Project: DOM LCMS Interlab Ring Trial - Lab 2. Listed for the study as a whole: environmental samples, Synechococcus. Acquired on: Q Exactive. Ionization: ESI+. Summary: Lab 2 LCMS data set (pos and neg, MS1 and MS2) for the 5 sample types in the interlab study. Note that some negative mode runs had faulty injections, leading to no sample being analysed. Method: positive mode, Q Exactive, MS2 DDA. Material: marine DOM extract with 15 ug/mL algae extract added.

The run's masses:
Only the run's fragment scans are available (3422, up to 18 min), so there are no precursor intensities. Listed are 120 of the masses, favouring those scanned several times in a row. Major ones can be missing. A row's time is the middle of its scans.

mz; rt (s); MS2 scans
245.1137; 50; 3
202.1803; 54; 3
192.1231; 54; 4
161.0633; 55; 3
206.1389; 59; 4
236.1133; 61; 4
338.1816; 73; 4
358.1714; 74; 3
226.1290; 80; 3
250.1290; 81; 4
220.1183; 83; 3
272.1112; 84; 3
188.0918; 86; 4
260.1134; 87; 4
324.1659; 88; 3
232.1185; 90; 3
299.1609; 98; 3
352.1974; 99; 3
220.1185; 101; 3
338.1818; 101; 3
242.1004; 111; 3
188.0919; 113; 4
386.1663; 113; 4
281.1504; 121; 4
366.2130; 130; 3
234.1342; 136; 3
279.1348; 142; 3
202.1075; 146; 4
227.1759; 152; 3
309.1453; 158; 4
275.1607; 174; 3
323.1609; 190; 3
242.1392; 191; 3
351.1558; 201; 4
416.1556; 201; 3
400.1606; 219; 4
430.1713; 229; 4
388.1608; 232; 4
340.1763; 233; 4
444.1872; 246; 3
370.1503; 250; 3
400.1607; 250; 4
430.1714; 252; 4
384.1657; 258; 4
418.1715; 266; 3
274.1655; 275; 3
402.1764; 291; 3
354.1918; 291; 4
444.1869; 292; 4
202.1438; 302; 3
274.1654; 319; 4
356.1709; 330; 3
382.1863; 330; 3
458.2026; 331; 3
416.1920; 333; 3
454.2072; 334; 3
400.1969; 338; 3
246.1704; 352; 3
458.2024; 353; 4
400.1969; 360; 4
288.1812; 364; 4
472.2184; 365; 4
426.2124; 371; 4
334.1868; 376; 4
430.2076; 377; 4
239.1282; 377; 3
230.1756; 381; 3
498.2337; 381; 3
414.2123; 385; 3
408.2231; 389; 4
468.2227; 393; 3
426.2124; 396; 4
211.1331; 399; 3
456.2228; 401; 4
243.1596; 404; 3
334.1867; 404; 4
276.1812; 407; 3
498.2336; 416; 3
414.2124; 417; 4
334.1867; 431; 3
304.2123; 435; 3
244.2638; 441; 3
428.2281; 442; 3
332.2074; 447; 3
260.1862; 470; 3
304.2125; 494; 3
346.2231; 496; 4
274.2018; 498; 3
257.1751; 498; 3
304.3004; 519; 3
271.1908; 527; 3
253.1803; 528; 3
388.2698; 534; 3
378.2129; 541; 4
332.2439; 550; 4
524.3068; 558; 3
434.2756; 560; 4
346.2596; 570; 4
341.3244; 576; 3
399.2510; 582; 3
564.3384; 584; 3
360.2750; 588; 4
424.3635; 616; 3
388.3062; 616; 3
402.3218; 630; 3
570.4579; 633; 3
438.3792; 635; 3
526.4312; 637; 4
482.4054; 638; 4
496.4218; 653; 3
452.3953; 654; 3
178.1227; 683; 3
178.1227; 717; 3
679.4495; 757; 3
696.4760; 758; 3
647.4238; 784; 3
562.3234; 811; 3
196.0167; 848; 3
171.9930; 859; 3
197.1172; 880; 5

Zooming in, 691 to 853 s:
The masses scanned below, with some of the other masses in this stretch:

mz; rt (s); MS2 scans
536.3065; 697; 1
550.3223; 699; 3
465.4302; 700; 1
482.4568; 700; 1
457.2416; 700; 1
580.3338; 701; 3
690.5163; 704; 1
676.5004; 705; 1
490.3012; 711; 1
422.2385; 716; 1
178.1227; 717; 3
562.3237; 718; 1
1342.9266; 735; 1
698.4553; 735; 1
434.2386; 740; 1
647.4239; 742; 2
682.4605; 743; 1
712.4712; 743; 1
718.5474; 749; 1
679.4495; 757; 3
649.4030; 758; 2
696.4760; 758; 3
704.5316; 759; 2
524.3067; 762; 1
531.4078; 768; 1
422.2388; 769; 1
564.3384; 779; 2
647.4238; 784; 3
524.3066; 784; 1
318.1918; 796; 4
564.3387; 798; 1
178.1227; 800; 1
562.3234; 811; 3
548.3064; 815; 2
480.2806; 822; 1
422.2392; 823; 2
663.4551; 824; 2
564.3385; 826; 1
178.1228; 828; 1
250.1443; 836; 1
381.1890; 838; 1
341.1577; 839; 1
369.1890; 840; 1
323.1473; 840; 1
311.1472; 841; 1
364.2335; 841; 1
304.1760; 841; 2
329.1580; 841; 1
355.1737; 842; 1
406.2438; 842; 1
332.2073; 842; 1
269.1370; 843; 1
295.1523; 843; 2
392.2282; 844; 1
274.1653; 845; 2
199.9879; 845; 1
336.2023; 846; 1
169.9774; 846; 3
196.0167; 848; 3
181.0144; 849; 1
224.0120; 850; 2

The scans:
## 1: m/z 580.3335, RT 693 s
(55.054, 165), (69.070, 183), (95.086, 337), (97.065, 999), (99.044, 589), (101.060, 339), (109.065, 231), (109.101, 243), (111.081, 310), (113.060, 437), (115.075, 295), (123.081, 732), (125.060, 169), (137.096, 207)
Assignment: C27H50NO12+; most likely C27H46O12 as [M+NH4]+. No structure assigned.
Fragment ions:
- 55.054 C4H7+
- 69.070 C5H9+
- 95.086 C7H11+
- 97.065 C6H9O+
- 99.044 C5H7O2+
- 101.060 C5H9O2+
- 109.065 C7H9O+
- 109.101 C8H13+
- 111.081 C7H11O+
- 113.060 C6H9O2+
- 115.075 C6H11O2+
- 125.060 C7H9O2+

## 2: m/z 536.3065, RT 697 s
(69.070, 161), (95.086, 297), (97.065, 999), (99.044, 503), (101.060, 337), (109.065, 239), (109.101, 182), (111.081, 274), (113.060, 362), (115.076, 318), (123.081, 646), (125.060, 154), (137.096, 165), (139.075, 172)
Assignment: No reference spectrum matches. Formula candidates: C25H46NO11+ 0.44. Fragments with one fitting formula: 139.075 C8H11O2+, 125.060 C7H9O2+, 115.076 C6H11O2+, 113.060 C6H9O2+, 111.081 C7H11O+, 109.101 C8H13+, 109.065 C7H9O+, 101.060 C5H9O2+, 99.044 C5H7O2+, 97.065 C6H9O+, 95.086 C7H11+, 69.070 C5H9+.

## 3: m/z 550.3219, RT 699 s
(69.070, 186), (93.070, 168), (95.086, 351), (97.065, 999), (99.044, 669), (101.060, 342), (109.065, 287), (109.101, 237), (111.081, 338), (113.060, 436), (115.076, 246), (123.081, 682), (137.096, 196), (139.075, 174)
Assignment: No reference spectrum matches. Formula candidates: C26H48NO11+ 0.27. Fragments with one fitting formula: 115.076 C6H11O2+, 113.060 C6H9O2+, 111.081 C7H11O+, 109.101 C8H13+, 109.065 C7H9O+, 101.060 C5H9O2+, 99.044 C5H7O2+, 97.065 C6H9O+, 95.086 C7H11+, 93.070 C7H9+, 69.070 C5H9+.

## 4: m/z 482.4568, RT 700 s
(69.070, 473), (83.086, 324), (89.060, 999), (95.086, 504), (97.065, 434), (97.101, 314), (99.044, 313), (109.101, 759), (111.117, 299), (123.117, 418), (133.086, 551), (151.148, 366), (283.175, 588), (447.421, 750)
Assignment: Tentative composition C30H60NO3+.
Fragment ions:
- 69.070 C5H9+
- 83.086 C6H11+
- 95.086 C7H11+
- 97.065 C6H9O+
- 97.101 C7H13+
- 99.044 C5H7O2+
- 109.101 C8H13+
- 111.117 C8H15+
- 123.117 C9H15+
- 151.148 C11H19+
- 447.421 C30H55O2+ (loss of H2O + NH3)

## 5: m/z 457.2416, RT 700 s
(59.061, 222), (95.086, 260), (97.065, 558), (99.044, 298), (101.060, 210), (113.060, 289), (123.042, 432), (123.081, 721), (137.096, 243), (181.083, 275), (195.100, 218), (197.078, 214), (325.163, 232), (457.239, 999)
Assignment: C21H38NaO9+; most likely C21H38O9 as [M+Na]+. No structure assigned.
Ranked candidates for C21H38O9 [M+Na]+:
- C(COCC(COCCCOCC1CO1)OCCCOCC1CO1)COCC1CO1: 0.13
- not listed: 0.87
Fragment ions:
- 95.086 C7H11+
- 97.065 C6H9O+
- 99.044 C5H7O2+
- 101.060 C5H9O2+
- 113.060 C6H9O2+
- 123.042 C5H8NaO2+
- 181.083 C8H14NaO3+
- 195.100 C9H16NaO3+
- 197.078 C8H14NaO4+
- 325.163 C15H26NaO6+
- 457.239 C21H38NaO9+ (precursor)

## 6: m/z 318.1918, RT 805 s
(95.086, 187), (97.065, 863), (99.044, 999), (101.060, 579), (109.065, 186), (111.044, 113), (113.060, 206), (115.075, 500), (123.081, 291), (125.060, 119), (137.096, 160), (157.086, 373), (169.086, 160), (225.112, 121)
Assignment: C15H28NO6+; most likely C15H24O6 as [M+NH4]+. No structure assigned.
Fragment ions:
- 95.086 C7H11+
- 97.065 C6H9O+
- 99.044 C5H7O2+
- 101.060 C5H9O2+
- 109.065 C7H9O+
- 111.044 C6H7O2+
- 113.060 C6H9O2+
- 115.075 C6H11O2+
- 125.060 C7H9O2+
- 157.086 C8H13O3+
- 169.086 C9H13O3+
- 225.112 C12H17O4+

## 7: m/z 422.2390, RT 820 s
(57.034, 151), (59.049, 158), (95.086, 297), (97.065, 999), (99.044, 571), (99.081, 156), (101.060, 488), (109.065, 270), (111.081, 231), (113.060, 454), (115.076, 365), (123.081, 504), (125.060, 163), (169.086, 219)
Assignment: C19H36NO9+; most likely C19H32O9 as [M+NH4]+. No structure assigned.
Fragment ions:
- 57.034 C3H5O+
- 59.049 C3H7O+
- 95.086 C7H11+
- 97.065 C6H9O+
- 99.044 C5H7O2+
- 99.081 C6H11O+
- 101.060 C5H9O2+
- 109.065 C7H9O+
- 111.081 C7H11O+
- 113.060 C6H9O2+
- 115.076 C6H11O2+
- 125.060 C7H9O2+
- 169.086 C9H13O3+

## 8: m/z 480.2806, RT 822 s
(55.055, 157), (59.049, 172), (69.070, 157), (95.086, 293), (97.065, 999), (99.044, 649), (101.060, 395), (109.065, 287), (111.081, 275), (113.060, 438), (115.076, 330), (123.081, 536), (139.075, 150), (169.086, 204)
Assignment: Tentative composition C22H42NO10+.
Fragment ions:
- 55.055 C4H7+
- 59.049 C3H7O+
- 69.070 C5H9+
- 95.086 C7H11+
- 97.065 C6H9O+
- 99.044 C5H7O2+
- 101.060 C5H9O2+
- 109.065 C7H9O+
- 111.081 C7H11O+
- 113.060 C6H9O2+
- 115.076 C6H11O2+
- 139.075 C8H11O2+
- 169.086 C9H13O3+

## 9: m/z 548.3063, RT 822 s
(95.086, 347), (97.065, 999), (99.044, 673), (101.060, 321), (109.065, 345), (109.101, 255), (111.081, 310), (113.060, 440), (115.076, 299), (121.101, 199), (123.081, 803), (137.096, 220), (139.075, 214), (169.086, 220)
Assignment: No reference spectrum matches. Formula candidates: C26H46NO11+ 0.32. Fragments with one fitting formula: 139.075 C8H11O2+, 115.076 C6H11O2+, 113.060 C6H9O2+, 111.081 C7H11O+, 109.101 C8H13+, 109.065 C7H9O+, 101.060 C5H9O2+, 99.044 C5H7O2+, 97.065 C6H9O+, 95.086 C7H11+.

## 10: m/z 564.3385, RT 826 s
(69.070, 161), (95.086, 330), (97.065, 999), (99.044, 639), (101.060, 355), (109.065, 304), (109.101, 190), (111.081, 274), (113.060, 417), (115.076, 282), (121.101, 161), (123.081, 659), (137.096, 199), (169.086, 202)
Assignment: C27H50NO11+; most likely C27H46O11 as [M+NH4]+. No structure assigned.
Fragment ions:
- 69.070 C5H9+
- 95.086 C7H11+
- 97.065 C6H9O+
- 99.044 C5H7O2+
- 101.060 C5H9O2+
- 109.065 C7H9O+
- 109.101 C8H13+
- 111.081 C7H11O+
- 113.060 C6H9O2+
- 115.076 C6H11O2+
- 169.086 C9H13O3+

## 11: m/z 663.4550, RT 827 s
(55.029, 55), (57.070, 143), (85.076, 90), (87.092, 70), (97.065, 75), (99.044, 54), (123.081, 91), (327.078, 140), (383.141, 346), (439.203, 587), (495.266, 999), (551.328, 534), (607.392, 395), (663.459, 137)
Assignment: Likely Tris(2,4-di-tert-butylphenyl)phosphate, CC(C)(C)c1ccc(OP(=O)(Oc2ccc(C(C)(C)C)cc2C(C)(C)C)Oc2ccc(C(C)(C)C)cc2C(C)(C)C)c(C(C)(C)C)c1 or a close isomer (C42H63O4P, [M+H]+). Likely class: Organic phosphoric acids and derivatives.
Ranked candidates for C42H63O4P [M+H]+:
- Tris(2,4-di-tert-butylphenyl)phosphate, CC(C)(C)c1ccc(OP(=O)(Oc2ccc(C(C)(C)C)cc2C(C)(C)C)Oc2ccc(C(C)(C)C)cc2C(C)(C)C)c(C(C)(C)C)c1: 0.32
- not listed: 0.68
Fragment ions:
- 57.070 C4H9+
- 97.065 C6H9O+
- 327.078 C18H16O4P+
- 383.141 C22H24O4P+
- 439.203 C26H32O4P+
- 495.266 C30H40O4P+
- 551.328 C34H48O4P+
- 607.392 C38H56O4P+ (loss of C4H8)
- 663.459 C42H64O4P+ (precursor)

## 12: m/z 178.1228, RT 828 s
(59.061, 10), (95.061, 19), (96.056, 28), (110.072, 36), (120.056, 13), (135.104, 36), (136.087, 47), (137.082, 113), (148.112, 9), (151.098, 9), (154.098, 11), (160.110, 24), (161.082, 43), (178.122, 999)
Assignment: Tentative composition C11H16NO+. This spectrum alone may not be enough to confirm it.

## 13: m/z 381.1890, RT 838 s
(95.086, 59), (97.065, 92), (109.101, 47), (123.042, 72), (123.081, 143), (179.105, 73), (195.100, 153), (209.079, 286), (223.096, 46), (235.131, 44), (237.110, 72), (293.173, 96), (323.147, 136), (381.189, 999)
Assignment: C18H30NaO7+; most likely C18H30O7 as [M+Na]+. No structure assigned.
Fragment ions:
- 95.086 C7H11+
- 97.065 C6H9O+
- 109.101 C8H13+
- 123.042 C5H8NaO2+
- 179.105 C9H16NaO2+
- 195.100 C9H16NaO3+
- 209.079 C9H14NaO4+
- 235.131 C12H20NaO3+
- 237.110 C11H18NaO4+
- 293.173 C15H26NaO4+ (loss of C3H4O3)
- 323.147 C15H24NaO6+ (loss of C3H6O)
- 381.189 C18H30NaO7+ (precursor)

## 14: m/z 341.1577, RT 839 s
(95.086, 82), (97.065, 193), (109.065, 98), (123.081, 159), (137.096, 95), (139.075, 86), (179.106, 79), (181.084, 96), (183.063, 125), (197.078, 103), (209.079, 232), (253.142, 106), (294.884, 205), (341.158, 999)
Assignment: Tentative composition C15H26NaO7+.
Fragment ions:
- 95.086 C7H11+
- 97.065 C6H9O+
- 109.065 C7H9O+
- 139.075 C8H11O2+
- 179.106 C11H15O2+
- 181.084 C8H14NaO3+
- 183.063 C7H12NaO4+
- 197.078 C8H14NaO4+
- 209.079 C9H14NaO4+
- 253.142 C12H22NaO4+ (loss of C3H4O3)
- 341.158 C15H26NaO7+ (precursor)

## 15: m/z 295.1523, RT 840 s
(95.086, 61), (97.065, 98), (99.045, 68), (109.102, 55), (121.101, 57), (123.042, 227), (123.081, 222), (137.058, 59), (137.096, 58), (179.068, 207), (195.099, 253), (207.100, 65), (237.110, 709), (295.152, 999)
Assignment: C14H24NaO5+; most likely C14H24O5 as [M+Na]+. No structure assigned.
Fragment ions:
- 95.086 C7H11+
- 97.065 C6H9O+
- 99.045 C5H7O2+
- 109.102 C8H13+
- 123.042 C5H8NaO2+
- 137.058 C6H10NaO2+
- 179.068 C8H12NaO3+
- 195.099 C9H16NaO3+
- 207.100 C10H16NaO3+ (loss of C4H8O2)
- 237.110 C11H18NaO4+ (loss of C3H6O)
- 295.152 C14H24NaO5+ (precursor)

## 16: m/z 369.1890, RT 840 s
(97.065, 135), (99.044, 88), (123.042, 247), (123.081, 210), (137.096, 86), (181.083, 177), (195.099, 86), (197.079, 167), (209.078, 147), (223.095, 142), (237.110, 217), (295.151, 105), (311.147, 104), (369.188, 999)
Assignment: C17H30NaO7+; most likely C17H30O7 as [M+Na]+. No structure assigned.
Fragment ions:
- 97.065 C6H9O+
- 99.044 C5H7O2+
- 123.042 C5H8NaO2+
- 181.083 C8H14NaO3+
- 195.099 C9H16NaO3+
- 197.079 C8H14NaO4+
- 209.078 C9H14NaO4+
- 223.095 C10H16NaO4+
- 237.110 C11H18NaO4+
- 295.151 C14H24NaO5+ (loss of C3H6O2)
- 311.147 C14H24NaO6+ (loss of C3H6O)
- 369.188 C17H30NaO7+ (precursor)

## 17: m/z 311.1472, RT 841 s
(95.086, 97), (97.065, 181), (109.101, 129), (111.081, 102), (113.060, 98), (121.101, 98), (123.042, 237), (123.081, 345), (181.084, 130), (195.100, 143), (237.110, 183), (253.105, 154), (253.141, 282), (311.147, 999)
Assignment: C14H24NaO6+; most likely C14H24O6 as [M+Na]+. No structure assigned.
Fragment ions:
- 95.086 C7H11+
- 97.065 C6H9O+
- 109.101 C8H13+
- 111.081 C7H11O+
- 113.060 C6H9O2+
- 123.042 C5H8NaO2+
- 181.084 C8H14NaO3+
- 195.100 C9H16NaO3+
- 237.110 C11H18NaO4+ (loss of C3H6O2)
- 253.105 C11H18NaO5+ (loss of C3H6O)
- 253.141 C12H22NaO4+ (loss of C2H2O2)
- 311.147 C14H24NaO6+ (precursor)

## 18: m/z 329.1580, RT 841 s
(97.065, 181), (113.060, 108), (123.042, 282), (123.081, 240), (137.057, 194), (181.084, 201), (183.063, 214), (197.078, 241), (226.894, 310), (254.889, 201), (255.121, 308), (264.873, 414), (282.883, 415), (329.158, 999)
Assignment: Tentative composition C14H26NaO7+.
Fragment ions:
- 97.065 C6H9O+
- 113.060 C6H9O2+
- 123.042 C5H8NaO2+
- 137.057 C6H10NaO2+
- 181.084 C8H14NaO3+
- 183.063 C7H12NaO4+
- 197.078 C8H14NaO4+
- 255.121 C11H20NaO5+ (loss of C3H6O2)
- 329.158 C14H26NaO7+ (precursor)

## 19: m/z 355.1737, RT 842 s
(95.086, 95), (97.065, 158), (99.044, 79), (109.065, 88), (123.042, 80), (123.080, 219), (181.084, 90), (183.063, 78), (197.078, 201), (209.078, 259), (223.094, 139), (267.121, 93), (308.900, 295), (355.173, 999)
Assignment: C16H28NaO7+; most likely C16H28O7 as [M+Na]+. No structure assigned. This ion alone may not settle the call.
Fragment ions:
- 95.086 C7H11+
- 97.065 C6H9O+
- 99.044 C5H7O2+
- 109.065 C7H9O+
- 123.042 C5H8NaO2+
- 181.084 C8H14NaO3+
- 183.063 C7H12NaO4+
- 197.078 C8H14NaO4+
- 209.078 C9H14NaO4+
- 223.094 C10H16NaO4+
- 267.121 C12H20NaO5+ (loss of C4H8O2)
- 355.173 C16H28NaO7+ (precursor)

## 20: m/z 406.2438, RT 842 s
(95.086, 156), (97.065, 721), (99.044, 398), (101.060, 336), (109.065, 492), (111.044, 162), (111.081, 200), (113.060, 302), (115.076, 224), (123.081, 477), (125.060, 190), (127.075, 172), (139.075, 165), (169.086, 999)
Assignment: C19H36NO8+; most likely C19H32O8 as [M+NH4]+. No structure assigned.
Fragment ions:
- 95.086 C7H11+
- 97.065 C6H9O+
- 99.044 C5H7O2+
- 101.060 C5H9O2+
- 109.065 C7H9O+
- 111.044 C6H7O2+
- 111.081 C7H11O+
- 113.060 C6H9O2+
- 115.076 C6H11O2+
- 125.060 C7H9O2+
- 127.075 C7H11O2+
- 139.075 C8H11O2+
- 169.086 C9H13O3+

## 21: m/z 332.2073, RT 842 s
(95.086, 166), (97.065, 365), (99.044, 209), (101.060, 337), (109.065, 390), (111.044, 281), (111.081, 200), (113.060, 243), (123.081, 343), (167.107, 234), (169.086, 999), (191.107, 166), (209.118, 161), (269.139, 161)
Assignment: Tentative composition C16H30NO6+.
Fragment ions:
- 95.086 C7H11+
- 97.065 C6H9O+
- 99.044 C5H7O2+
- 101.060 C5H9O2+
- 109.065 C7H9O+
- 111.044 C6H7O2+
- 111.081 C7H11O+
- 113.060 C6H9O2+
- 167.107 C10H15O2+
- 169.086 C9H13O3+
- 269.139 C14H21O5+

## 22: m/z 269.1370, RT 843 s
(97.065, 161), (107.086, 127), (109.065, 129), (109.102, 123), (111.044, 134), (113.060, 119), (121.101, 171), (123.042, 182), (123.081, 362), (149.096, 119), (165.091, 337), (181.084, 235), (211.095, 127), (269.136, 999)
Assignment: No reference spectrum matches. Formula candidates: C12H22NaO5+ 0.17. Fragments with one fitting formula: 165.091 C10H13O2+, 149.096 C10H13O+, 113.060 C6H9O2+, 111.044 C6H7O2+, 109.102 C8H13+, 109.065 C7H9O+, 107.086 C8H11+, 97.065 C6H9O+.

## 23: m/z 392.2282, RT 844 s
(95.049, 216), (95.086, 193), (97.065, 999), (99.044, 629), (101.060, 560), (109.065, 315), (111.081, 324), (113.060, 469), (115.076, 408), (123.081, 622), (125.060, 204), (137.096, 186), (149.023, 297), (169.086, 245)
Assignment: Tentative composition C18H34NO8+.
Fragment ions:
- 95.049 C6H7O+
- 95.086 C7H11+
- 97.065 C6H9O+
- 99.044 C5H7O2+
- 101.060 C5H9O2+
- 109.065 C7H9O+
- 111.081 C7H11O+
- 113.060 C6H9O2+
- 115.076 C6H11O2+
- 125.060 C7H9O2+
- 149.023 C8H5O3+
- 169.086 C9H13O3+

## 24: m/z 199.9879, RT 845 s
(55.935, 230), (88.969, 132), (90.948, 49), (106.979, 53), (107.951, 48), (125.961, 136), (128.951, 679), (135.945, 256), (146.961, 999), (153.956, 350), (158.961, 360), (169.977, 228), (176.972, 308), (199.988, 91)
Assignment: Reads as inorganic or metal-containing ion.

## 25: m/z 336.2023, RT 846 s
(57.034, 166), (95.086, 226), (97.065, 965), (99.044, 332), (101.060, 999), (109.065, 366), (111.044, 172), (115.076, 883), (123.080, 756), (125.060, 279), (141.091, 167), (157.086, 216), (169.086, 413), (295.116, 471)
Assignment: C15H30NO7+; most likely C15H26O7 as [M+NH4]+. No structure assigned.
Fragment ions:
- 57.034 C3H5O+
- 95.086 C7H11+
- 97.065 C6H9O+
- 99.044 C5H7O2+
- 101.060 C5H9O2+
- 109.065 C7H9O+
- 111.044 C6H7O2+
- 115.076 C6H11O2+
- 125.060 C7H9O2+
- 141.091 C8H13O2+
- 157.086 C8H13O3+
- 169.086 C9H13O3+

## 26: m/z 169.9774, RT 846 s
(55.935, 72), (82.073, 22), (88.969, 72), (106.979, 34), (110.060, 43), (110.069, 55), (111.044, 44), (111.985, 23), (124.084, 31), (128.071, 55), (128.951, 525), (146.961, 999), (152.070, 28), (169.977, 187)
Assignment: Reads as inorganic or metal-containing ion.

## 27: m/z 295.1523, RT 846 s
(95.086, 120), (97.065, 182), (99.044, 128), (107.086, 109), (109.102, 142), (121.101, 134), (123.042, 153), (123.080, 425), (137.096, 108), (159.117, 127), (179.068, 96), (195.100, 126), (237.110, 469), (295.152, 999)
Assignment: C14H24NaO5+; most likely C14H24O5 as [M+Na]+. No structure assigned. This scan alone may not settle the call.
Fragment ions:
- 95.086 C7H11+
- 97.065 C6H9O+
- 99.044 C5H7O2+
- 107.086 C8H11+
- 109.102 C8H13+
- 123.042 C5H8NaO2+
- 159.117 C12H15+
- 179.068 C8H12NaO3+
- 195.100 C9H16NaO3+
- 237.110 C11H18NaO4+ (loss of C3H6O)
- 295.152 C14H24NaO5+ (precursor)

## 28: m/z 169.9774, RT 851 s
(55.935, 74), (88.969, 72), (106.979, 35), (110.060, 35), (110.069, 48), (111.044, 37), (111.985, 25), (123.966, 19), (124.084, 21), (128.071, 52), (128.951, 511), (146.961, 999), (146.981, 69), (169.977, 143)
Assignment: Reads as inorganic or metal-containing ion.

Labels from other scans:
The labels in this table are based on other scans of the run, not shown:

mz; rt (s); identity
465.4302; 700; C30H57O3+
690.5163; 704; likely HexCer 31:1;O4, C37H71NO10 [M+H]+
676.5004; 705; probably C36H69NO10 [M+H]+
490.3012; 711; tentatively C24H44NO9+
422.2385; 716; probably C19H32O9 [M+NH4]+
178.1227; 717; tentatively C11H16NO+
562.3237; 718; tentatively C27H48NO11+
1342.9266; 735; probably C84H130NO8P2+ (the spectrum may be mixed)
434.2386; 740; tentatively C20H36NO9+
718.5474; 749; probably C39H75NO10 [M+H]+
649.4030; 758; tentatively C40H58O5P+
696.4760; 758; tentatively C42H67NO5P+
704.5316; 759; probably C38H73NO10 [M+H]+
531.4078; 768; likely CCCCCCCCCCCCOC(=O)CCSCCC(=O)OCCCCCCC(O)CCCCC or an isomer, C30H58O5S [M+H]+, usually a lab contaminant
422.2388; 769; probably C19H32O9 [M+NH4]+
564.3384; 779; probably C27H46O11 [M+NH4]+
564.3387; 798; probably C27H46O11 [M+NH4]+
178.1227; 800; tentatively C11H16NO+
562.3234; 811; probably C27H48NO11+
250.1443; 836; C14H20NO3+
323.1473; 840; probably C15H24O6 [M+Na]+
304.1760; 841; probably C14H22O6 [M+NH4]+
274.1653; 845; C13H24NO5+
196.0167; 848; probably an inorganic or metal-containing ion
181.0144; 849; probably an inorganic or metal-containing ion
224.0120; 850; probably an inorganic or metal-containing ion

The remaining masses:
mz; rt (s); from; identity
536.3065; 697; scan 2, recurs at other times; unlabelled (perhaps background, or a peak's tail)
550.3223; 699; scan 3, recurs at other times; unlabelled (perhaps background, or a peak's tail)
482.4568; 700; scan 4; tentatively C30H60NO3+
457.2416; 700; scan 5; probably C21H38O9 [M+Na]+
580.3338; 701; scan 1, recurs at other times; probably C27H46O12 [M+NH4]+ (perhaps background, or a peak's tail)
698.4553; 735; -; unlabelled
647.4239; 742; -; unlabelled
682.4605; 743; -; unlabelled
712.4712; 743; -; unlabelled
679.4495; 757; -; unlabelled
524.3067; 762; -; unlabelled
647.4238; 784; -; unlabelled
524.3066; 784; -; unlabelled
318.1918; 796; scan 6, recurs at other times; probably C15H24O6 [M+NH4]+ (perhaps background, or a peak's tail)
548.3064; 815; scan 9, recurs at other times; unlabelled (perhaps background, or a peak's tail)
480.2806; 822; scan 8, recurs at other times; tentatively C22H42NO10+ (perhaps background, or a peak's tail)
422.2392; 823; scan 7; probably C19H32O9 [M+NH4]+
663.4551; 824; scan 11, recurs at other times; likely Tris(2,4-di-tert-butylphenyl)phosphate or an isomer, C42H63O4P [M+H]+, usually a lab contaminant (perhaps background, or a peak's tail)
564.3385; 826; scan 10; probably C27H46O11 [M+NH4]+
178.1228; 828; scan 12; tentatively C11H16NO+
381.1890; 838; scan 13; probably C18H30O7 [M+Na]+
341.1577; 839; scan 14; tentatively C15H26NaO7+
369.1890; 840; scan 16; probably C17H30O7 [M+Na]+
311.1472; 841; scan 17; probably C14H24O6 [M+Na]+
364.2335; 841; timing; probably [M+NH4]+ of the molecule that gives 369.1890 (C17H30O7)
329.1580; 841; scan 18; tentatively C14H26NaO7+
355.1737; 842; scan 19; probably C16H28O7 [M+Na]+
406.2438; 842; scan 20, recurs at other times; probably C19H32O8 [M+NH4]+ (perhaps background, or a peak's tail)
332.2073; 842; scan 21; tentatively C16H30NO6+
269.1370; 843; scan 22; unlabelled
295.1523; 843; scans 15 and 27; probably C14H24O5 [M+Na]+
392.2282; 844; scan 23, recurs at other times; tentatively C18H34NO8+ (perhaps background, or a peak's tail)
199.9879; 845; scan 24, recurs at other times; probably an inorganic or metal-containing ion (perhaps background, or a peak's tail)
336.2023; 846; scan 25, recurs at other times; probably C15H26O7 [M+NH4]+ (perhaps background, or a peak's tail)
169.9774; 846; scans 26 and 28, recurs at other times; probably an inorganic or metal-containing ion (perhaps background, or a peak's tail)

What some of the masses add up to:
- At 840 s, 2 masses probably come from one molecule, C17H30O7: 369.1890 [M+Na]+ and 364.2335 [M+NH4]+.